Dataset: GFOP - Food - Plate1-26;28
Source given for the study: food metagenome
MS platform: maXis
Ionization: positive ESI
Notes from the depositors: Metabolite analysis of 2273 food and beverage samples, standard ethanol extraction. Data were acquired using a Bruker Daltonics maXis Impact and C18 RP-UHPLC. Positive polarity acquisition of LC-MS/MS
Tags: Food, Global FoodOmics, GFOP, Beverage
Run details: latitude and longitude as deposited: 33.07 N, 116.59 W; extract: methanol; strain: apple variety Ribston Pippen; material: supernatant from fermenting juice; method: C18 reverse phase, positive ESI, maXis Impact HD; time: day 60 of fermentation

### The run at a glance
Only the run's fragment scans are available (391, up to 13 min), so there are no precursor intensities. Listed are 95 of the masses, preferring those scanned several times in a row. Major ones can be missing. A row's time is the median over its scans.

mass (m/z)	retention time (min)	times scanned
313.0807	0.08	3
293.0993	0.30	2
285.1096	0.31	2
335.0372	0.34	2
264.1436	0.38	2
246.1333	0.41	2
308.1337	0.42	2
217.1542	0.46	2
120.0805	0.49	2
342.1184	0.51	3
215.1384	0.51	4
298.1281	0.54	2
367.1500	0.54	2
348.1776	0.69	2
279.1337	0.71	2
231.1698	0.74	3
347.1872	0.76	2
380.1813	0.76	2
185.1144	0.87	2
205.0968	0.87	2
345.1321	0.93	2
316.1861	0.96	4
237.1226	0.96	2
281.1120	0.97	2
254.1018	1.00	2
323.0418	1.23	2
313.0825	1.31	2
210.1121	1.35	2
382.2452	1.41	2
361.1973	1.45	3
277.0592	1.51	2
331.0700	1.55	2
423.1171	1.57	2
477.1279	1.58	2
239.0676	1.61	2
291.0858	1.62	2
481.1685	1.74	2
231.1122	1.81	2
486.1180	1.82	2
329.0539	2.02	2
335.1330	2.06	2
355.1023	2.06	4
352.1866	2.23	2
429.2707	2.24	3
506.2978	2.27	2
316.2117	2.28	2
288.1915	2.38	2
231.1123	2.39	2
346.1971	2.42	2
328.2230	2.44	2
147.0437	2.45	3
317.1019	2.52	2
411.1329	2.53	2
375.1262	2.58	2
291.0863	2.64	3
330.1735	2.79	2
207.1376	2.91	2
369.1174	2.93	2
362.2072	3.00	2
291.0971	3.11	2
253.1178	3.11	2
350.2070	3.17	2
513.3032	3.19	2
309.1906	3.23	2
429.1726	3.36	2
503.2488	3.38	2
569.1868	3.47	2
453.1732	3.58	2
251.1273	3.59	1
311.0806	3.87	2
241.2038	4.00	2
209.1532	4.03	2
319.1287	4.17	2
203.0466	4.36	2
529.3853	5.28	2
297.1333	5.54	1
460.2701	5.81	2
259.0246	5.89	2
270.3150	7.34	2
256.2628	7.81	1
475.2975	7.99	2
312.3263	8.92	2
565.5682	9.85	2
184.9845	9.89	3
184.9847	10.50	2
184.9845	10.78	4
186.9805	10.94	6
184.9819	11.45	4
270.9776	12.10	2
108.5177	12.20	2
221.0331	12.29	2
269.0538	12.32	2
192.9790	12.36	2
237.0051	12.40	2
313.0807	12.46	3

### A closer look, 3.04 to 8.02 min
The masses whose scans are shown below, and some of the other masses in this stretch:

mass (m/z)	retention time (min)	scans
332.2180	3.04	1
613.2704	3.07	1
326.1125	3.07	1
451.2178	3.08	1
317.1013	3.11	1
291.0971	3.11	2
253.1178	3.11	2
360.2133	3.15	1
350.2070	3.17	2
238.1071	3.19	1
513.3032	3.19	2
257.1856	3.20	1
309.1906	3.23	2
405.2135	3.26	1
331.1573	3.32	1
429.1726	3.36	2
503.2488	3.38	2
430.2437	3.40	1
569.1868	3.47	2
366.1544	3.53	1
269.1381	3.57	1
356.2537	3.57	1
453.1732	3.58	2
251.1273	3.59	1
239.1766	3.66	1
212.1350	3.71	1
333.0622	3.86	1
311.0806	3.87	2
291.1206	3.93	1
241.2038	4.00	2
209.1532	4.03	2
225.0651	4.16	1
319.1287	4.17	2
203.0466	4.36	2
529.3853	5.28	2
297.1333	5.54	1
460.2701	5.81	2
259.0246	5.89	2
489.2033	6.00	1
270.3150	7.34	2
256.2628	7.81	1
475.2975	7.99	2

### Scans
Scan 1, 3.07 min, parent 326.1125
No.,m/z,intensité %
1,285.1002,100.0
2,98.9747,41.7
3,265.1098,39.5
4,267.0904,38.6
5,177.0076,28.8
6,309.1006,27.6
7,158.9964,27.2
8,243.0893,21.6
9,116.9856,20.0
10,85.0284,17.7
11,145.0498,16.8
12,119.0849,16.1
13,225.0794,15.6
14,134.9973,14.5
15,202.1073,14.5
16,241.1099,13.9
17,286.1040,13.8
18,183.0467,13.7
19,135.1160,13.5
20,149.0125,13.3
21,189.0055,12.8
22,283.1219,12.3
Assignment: Low-mass fragments fit 135.1160 C10H15+, 119.0849 C9H11+, 85.0284 C4H5O2+.

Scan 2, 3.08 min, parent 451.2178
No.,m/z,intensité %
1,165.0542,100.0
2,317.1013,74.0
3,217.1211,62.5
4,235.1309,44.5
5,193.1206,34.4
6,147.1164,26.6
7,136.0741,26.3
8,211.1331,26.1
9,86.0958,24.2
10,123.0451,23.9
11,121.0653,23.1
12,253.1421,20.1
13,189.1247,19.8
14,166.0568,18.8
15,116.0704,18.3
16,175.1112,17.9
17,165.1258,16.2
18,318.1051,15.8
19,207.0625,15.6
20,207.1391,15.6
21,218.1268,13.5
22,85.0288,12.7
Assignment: Low-mass fragments fit 147.1164 C11H15+, 116.0704 C5H10NO2+, 86.0958 C5H12N+, 85.0288 C4H5O2+.

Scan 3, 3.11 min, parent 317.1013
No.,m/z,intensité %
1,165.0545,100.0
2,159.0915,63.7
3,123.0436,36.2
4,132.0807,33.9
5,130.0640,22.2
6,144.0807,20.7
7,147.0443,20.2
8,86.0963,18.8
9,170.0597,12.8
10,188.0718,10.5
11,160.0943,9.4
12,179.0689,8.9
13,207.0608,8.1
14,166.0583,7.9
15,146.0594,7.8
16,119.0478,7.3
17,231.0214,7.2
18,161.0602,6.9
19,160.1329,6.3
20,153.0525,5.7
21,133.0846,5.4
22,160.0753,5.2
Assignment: Low-mass fragments fit 160.1329 C8H18NO2+, 159.0915 C10H11N2+, 144.0807 C10H10N+, 132.0807 C9H10N+, 123.0436 C7H7O2+, 86.0963 C5H12N+.

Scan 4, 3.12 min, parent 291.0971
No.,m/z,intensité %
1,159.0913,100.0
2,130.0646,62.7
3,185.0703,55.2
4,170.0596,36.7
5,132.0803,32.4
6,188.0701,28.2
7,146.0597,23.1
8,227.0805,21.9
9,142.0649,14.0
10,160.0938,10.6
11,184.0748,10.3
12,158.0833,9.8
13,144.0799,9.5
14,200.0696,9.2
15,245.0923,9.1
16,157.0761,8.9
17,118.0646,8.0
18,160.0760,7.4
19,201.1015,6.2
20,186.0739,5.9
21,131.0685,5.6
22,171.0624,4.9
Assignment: [M+H]+ of C14H14N2O5; best candidate, uncertain: Malonyltryptophan, O=C(O)CC(=O)NC(Cc1c[nH]c2ccccc12)C(=O)O. Confidence 0.67.
Fragment ions: m/z 118.0646 C8H8N+; m/z 130.0646 C9H8N+; m/z 132.0803 C9H10N+; m/z 142.0649 C10H8N+; m/z 144.0799 C10H10N+; m/z 146.0597 C9H8NO+; m/z 157.0761 C10H9N2+; m/z 159.0913 C10H11N2+; m/z 160.0760 C10H10NO+; m/z 170.0596 C11H8NO+; m/z 184.0748 C12H10NO+; m/z 185.0703 C11H9N2O+; m/z 188.0701 C11H10NO2+; m/z 200.0696 C12H10NO2+ (loss of C2H5NO3); m/z 201.1015 C12H13N2O+ (loss of C2H2O4); m/z 227.0805 C13H11N2O2+ (loss of CH2O2 + H2O); m/z 245.0923 C13H13N2O3+ (loss of CH2O2)
Chance of each structure for C14H14N2O5 [M+H]+: Malonyltryptophan, O=C(O)CC(=O)NC(Cc1c[nH]c2ccccc12)C(=O)O, p=67%; something else, p=33%

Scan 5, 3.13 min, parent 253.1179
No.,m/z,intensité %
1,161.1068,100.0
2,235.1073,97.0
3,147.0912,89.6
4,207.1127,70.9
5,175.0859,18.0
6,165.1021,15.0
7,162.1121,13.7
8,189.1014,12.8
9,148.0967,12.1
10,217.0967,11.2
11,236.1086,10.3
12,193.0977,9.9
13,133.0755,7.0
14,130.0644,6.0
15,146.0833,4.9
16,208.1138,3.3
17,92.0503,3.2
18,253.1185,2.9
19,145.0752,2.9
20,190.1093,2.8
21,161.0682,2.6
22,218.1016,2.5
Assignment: Likely formula C12H16N2O4 ([M+H]+, ion C12H17N2O4+). Confidence 1.00. Class: Diazines.
Fragment ions: m/z 130.0644 C9H8N+; m/z 133.0755 C8H9N2+; m/z 147.0912 C9H11N2+; m/z 161.1068 C10H13N2+ (loss of C2H4O4); m/z 165.1021 C9H13N2O+ (loss of C3H4O3); m/z 175.0859 C10H11N2O+ (loss of C2H6O3); m/z 189.1014 C11H13N2O+ (loss of CH2O2 + H2O); m/z 193.0977 C10H13N2O2+ (loss of C2H4O2); m/z 207.1127 C11H15N2O2+ (loss of CH2O2); m/z 217.0967 C12H13N2O2+ (loss of 2 H2O); m/z 235.1073 C12H15N2O3+ (loss of H2O); m/z 253.1185 C12H17N2O4+ precursor
Chance of each structure for C12H16N2O4 [M+H]+: 3-ethyl-2,5-pyrazinedipropanoic acid, CCc1nc(CCC(=O)O)cnc1CCC(=O)O, p=43%; Cc1nc(CCC(=O)O)c(C)nc1CCC(=O)O, p=11%; O=C(O)CCCc1cnc(CCCC(=O)O)cn1 (in silico), p=3%; something else, p=43%

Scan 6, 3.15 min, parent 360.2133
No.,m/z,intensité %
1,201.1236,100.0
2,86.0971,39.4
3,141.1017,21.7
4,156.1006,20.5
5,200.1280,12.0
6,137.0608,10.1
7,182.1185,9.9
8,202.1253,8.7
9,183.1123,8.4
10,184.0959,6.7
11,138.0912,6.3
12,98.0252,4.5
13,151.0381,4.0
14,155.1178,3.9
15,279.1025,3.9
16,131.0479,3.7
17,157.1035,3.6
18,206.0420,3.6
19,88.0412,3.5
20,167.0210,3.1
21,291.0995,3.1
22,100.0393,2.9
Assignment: Likely formula C16H29N3O6 ([M+H]+, ion C16H30N3O6+). A better scan would help confirm this. Confidence 0.77.
Fragment ions: m/z 86.0971 C5H12N+; m/z 138.0912 C8H12NO+; m/z 141.1017 C7H13N2O+; m/z 151.0381 C8H7O3+; m/z 183.1123 C9H15N2O2+; m/z 184.0959 C9H14NO3+; m/z 200.1280 C10H18NO3+; m/z 201.1236 C9H17N2O3+
Chance of each structure for C16H29N3O6 [M+H]+: Asp-Ile-Ile, CCC(C)C(NC(=O)C(NC(=O)C(N)CC(=O)O)C(C)CC)C(=O)O, p=8%; Asp-Leu-Ile, CCC(C)C(NC(=O)C(CC(C)C)NC(=O)C(N)CC(=O)O)C(=O)O, p=5%; Asp-Leu-Leu, CC(C)CC(NC(=O)C(CC(C)C)NC(=O)C(N)CC(=O)O)C(=O)O, p=5%; Asp-Ile-Leu, CCC(C)C(NC(=O)C(N)CC(=O)O)C(=O)NC(CC(C)C)C(=O)O, p=5%; something else, p=77%

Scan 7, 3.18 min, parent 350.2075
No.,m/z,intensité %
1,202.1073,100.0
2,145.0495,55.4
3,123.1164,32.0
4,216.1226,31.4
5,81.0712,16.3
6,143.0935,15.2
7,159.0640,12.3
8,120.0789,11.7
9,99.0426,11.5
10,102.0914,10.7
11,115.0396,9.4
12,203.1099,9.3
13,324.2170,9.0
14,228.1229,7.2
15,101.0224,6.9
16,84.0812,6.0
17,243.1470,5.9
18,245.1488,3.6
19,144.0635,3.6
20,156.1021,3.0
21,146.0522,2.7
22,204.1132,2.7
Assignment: Likely formula C18H27N3O4 ([M+H]+, ion C18H28N3O4+). A better scan would help confirm this. Confidence 0.76.
Fragment ions: m/z 84.0812 C5H10N+; m/z 101.0224 C4H5O3+; m/z 102.0914 C5H12NO+; m/z 115.0396 C5H7O3+; m/z 123.1164 C9H15+; m/z 145.0495 C6H9O4+; m/z 202.1073 C9H16NO4+; m/z 216.1226 C10H18NO4+; m/z 228.1229 C11H18NO4+

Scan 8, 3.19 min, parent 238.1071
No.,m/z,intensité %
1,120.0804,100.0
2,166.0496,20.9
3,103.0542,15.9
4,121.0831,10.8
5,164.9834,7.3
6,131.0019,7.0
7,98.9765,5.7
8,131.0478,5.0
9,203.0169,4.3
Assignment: [M+H]+ of C12H15NO4, probably N-lactoyl-phenylalanine, CC(O)C(=O)NC(Cc1ccccc1)C(=O)O. Confidence 0.90. Class: Carboxylic acids and derivatives.
Fragment ions: m/z 103.0542 C8H7+; m/z 120.0804 C8H10N+ phenylalanine immonium; m/z 166.0496 C8H8NO3+ (loss of C4H8O)
Chance of each structure for C12H15NO4 [M+H]+: N-lactoyl-phenylalanine, CC(O)C(=O)NC(Cc1ccccc1)C(=O)O, p=90%; something else, p=10%

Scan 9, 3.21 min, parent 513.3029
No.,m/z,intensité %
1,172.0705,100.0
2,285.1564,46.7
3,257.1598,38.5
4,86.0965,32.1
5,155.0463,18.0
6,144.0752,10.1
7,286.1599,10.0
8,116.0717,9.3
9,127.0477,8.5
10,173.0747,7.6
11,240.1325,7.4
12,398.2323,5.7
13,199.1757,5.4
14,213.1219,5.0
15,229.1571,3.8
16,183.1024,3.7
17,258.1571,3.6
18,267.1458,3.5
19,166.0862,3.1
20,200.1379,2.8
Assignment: Likely formula C23H40N6O7 ([M+H]+, ion C23H41N6O7+). Confidence 0.99. Class: Polypeptides.
Fragment ions: m/z 86.0965 C5H12N+; m/z 257.1598 C11H21N4O3+

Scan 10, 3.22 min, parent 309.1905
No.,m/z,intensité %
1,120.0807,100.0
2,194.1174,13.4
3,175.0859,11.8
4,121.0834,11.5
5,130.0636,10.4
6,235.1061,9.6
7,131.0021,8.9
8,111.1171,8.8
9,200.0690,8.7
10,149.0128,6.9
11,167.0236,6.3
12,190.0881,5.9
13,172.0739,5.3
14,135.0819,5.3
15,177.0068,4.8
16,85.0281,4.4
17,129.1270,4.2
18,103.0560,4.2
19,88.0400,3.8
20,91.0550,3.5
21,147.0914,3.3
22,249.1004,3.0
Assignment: Low-mass fragments fit 120.0807 C8H10N+, 111.1171 C8H15+.

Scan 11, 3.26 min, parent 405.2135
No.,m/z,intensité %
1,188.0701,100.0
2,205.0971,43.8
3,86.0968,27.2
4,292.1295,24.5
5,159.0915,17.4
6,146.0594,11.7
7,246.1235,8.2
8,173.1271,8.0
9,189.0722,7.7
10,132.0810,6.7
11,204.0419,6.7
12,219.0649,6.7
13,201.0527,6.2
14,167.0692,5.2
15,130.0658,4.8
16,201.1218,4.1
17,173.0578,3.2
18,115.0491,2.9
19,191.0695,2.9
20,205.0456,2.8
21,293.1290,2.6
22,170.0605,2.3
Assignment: [M+H]+ of C20H28N4O5; a weak lead is CCC(C)C(N)C(=O)NC(CO)C(=O)NC(Cc1c[nH]c2ccccc12)C(=O)O or something close to it. Confidence 0.53. Class: Polypeptides.
Fragment ions: m/z 86.0968 C5H12N+; m/z 130.0658 C9H8N+; m/z 132.0810 C9H10N+; m/z 146.0594 C9H8NO+; m/z 159.0915 C10H11N2+; m/z 167.0692 C9H11O3+; m/z 188.0701 C11H10NO2+; m/z 205.0971 C11H13N2O2+; m/z 219.0649 C12H11O4+; m/z 246.1235 C13H16N3O2+; m/z 292.1295 C14H18N3O4+
Chance of each structure for C20H28N4O5 [M+H]+: CCC(C)C(N)C(=O)NC(CO)C(=O)NC(Cc1c[nH]c2ccccc12)C(=O)O, p=6%; CC(C)CC(N)C(=O)NC(CO)C(=O)NC(Cc1c[nH]c2ccccc12)C(=O)O, p=5%; something else, p=89%

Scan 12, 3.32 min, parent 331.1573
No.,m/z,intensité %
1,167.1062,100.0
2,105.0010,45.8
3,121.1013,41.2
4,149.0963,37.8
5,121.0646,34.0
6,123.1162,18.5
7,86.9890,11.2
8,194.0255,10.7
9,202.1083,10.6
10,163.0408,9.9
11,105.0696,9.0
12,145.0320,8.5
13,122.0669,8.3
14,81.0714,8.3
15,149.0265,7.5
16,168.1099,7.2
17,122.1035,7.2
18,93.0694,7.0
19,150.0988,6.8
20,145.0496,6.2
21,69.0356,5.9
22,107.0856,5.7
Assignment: Low-mass fragments fit 149.0963 C10H13O+, 145.0496 C6H9O4+, 123.1162 C9H15+, 121.1013 C9H13+, 121.0646 C8H9O+, 107.0856 C8H11+, 105.0696 C8H9+, 93.0694 C7H9+.

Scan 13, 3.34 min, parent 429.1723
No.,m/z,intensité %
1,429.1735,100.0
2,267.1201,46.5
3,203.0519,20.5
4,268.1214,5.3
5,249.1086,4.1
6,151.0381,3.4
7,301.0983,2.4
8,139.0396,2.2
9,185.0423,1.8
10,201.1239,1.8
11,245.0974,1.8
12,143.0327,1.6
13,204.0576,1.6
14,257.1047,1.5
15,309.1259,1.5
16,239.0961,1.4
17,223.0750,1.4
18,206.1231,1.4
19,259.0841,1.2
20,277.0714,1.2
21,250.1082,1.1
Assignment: Likely formula C18H30O10 ([M+Na]+, ion C18H30NaO10+). Confidence 0.97.
Fragment ions: m/z 139.0396 C7H7O3+; m/z 151.0381 C8H7O3+; m/z 203.0519 C6H12NaO6+; m/z 249.1086 C12H18NaO4+; m/z 267.1201 C12H20NaO5+; m/z 429.1735 C18H30NaO10+ precursor
Chance of each structure for C18H30O10 [M+Na]+: CC(CC=CCC(C)C(CC(=O)O)OC1OC(CO)C(O)C(O)C1O)C(=O)O, p=10%; something else, p=90%

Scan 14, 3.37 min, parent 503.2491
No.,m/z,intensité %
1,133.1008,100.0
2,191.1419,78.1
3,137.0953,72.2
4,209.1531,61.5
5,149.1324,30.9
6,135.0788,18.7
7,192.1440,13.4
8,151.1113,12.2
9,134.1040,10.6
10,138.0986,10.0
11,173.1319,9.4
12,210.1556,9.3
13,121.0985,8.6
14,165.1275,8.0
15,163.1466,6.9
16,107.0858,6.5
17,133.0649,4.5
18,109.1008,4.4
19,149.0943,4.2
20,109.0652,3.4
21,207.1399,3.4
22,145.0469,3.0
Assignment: The ion is C24H39O11+. Confidence 1.00. Class: Fatty Acyls.
Fragment ions: m/z 107.0858 C8H11+; m/z 109.1008 C8H13+; m/z 133.0649 C9H9O+; m/z 133.1008 C10H13+; m/z 137.0953 C9H13O+; m/z 149.1324 C11H17+; m/z 151.1113 C10H15O+; m/z 165.1275 C11H17O+; m/z 173.1319 C13H17+; m/z 191.1419 C13H19O+; m/z 209.1531 C13H21O2+

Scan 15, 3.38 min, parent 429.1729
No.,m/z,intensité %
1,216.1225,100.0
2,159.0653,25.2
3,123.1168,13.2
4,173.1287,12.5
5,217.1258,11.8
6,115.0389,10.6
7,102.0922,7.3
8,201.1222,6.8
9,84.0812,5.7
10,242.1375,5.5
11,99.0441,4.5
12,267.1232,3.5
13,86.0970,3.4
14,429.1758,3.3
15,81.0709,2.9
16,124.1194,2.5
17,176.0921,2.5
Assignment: The ion is C18H30NaO10+. A better scan would help confirm this. Much of the strong signal is not assigned to this ion.

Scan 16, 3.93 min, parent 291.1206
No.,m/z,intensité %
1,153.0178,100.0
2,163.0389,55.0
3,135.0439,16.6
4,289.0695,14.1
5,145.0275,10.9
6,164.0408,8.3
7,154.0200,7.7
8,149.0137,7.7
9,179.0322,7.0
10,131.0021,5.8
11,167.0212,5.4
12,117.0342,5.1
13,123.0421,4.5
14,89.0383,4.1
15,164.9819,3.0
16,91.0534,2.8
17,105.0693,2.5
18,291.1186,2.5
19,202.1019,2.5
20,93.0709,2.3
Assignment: Likely formula C14H20O5 ([M+Na]+, ion C14H20NaO5+). Another ion of the same compound would help confirm this. Confidence 0.88.
Fragment ions: m/z 89.0383 C7H5+; m/z 117.0342 C8H5O+; m/z 123.0421 C5H8NaO2+; m/z 135.0439 C8H7O2+; m/z 145.0275 C9H5O2+; m/z 153.0178 C7H5O4+; m/z 163.0389 C9H7O3+; m/z 179.0322 C7H8NaO4+; m/z 291.1186 C14H20NaO5+ precursor

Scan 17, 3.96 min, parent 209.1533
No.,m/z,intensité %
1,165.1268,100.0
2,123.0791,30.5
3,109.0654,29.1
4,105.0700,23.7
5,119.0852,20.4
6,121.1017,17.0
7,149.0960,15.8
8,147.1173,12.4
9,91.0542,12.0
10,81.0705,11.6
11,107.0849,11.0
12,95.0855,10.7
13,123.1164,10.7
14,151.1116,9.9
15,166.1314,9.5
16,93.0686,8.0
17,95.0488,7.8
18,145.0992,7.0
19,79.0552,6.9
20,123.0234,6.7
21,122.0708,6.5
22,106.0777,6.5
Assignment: The ion is C13H21O2+. Confidence 1.00.
Fragment ions: m/z 81.0705 C6H9+; m/z 91.0542 C7H7+; m/z 95.0488 C6H7O+; m/z 95.0855 C7H11+; m/z 105.0700 C8H9+; m/z 107.0849 C8H11+; m/z 109.0654 C7H9O+; m/z 119.0852 C9H11+ (loss of C4H10O2); m/z 121.1017 C9H13+ (loss of C4H8O2); m/z 123.1164 C9H15+ (loss of C4H6O2); m/z 147.1173 C11H15+ (loss of C2H6O2); m/z 149.0960 C10H13O+ (loss of C3H8O); m/z 151.1116 C10H15O+ (loss of C3H6O); m/z 165.1268 C11H17O+ (loss of C2H4O)

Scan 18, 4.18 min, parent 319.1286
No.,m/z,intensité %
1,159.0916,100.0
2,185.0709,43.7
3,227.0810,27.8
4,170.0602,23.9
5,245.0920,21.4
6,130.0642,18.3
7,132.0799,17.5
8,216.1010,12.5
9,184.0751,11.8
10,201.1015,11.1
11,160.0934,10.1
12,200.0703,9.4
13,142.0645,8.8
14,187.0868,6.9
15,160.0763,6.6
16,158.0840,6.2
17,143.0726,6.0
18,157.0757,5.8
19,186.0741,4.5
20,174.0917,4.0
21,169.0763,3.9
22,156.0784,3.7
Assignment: Likely formula C16H18N2O5 ([M+H]+, ion C16H19N2O5+). Confidence 0.99. Class: Carboxylic acids and derivatives.
Fragment ions: m/z 130.0642 C9H8N+; m/z 132.0799 C9H10N+; m/z 142.0645 C10H8N+; m/z 157.0757 C10H9N2+; m/z 159.0916 C10H11N2+; m/z 160.0763 C10H10NO+; m/z 170.0602 C11H8NO+; m/z 184.0751 C12H10NO+; m/z 185.0709 C11H9N2O+; m/z 187.0868 C11H11N2O+; m/z 200.0703 C12H10NO2+; m/z 201.1015 C12H13N2O+; m/z 216.1010 C13H14NO2+; m/z 227.0810 C13H11N2O2+ (loss of C3H8O3); m/z 245.0920 C13H13N2O3+ (loss of C3H6O2)
Chance of each structure for C16H18N2O5 [M+H]+: CCOC(=O)C(Cc1c[nH]c2ccccc12)NC(=O)CC(=O)O (in silico), p=19%; something else, p=81%

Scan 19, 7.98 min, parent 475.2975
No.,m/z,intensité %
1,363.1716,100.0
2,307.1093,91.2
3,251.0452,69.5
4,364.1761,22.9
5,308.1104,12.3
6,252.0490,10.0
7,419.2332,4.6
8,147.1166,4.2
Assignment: Likely formula C28H43O4P ([M+H]+, ion C28H44O4P+). Confidence 0.90. Class: Organic phosphoric acids and derivatives.
Fragment ions: m/z 147.1166 C11H15+; m/z 307.1093 C16H20O4P+; m/z 363.1716 C20H28O4P+; m/z 419.2332 C24H36O4P+ (loss of C4H8)

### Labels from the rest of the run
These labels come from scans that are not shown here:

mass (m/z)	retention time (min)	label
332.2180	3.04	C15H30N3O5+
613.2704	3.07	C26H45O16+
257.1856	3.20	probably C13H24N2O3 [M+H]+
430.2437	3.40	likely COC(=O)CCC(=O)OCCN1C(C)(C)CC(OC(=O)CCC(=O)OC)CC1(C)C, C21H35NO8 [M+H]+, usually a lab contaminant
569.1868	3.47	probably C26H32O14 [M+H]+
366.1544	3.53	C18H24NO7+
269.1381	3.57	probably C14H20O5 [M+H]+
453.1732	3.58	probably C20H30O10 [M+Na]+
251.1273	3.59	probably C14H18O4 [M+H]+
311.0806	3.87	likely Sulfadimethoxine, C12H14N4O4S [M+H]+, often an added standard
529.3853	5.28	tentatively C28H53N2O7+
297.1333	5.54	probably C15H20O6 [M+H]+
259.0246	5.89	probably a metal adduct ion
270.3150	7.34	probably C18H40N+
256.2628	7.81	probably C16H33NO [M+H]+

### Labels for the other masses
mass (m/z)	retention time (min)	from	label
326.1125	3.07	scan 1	unlabelled
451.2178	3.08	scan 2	unlabelled
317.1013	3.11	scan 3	unlabelled
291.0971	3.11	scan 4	tentatively Malonyltryptophan, C14H14N2O5 [M+H]+
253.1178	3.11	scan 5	probably C12H16N2O4 [M+H]+
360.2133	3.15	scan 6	probably C16H29N3O6 [M+H]+
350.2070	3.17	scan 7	probably C18H27N3O4 [M+H]+
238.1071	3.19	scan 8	likely N-lactoyl-phenylalanine, C12H15NO4 [M+H]+
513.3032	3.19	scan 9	probably C23H40N6O7 [M+H]+
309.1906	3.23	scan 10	unlabelled
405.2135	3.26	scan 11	tentatively CCC(C)C(N)C(=O)NC(CO)C(=O)NC(Cc1c[nH]c2ccccc12)C(=O)O or an isomer, C20H28N4O5 [M+H]+
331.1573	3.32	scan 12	unlabelled
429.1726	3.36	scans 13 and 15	probably C18H30O10 [M+Na]+
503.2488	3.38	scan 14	C24H39O11+
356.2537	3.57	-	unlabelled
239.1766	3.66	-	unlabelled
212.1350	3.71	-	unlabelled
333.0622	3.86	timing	probably [M+Na]+ of the molecule that gives 311.0806 (likely Sulfadimethoxine), often an added standard
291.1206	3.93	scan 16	probably C14H20O5 [M+Na]+
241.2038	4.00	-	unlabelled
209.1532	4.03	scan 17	C13H21O2+
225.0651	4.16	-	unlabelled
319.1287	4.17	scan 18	probably C16H18N2O5 [M+H]+
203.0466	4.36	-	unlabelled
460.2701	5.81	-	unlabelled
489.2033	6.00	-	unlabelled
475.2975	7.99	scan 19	probably C28H43O4P [M+H]+

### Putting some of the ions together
- At 3.87 min, 2 masses probably come from one molecule, likely Sulfadimethoxine (C12H14N4O4S), often an added standard: 311.0806 [M+H]+ and 333.0622 [M+Na]+.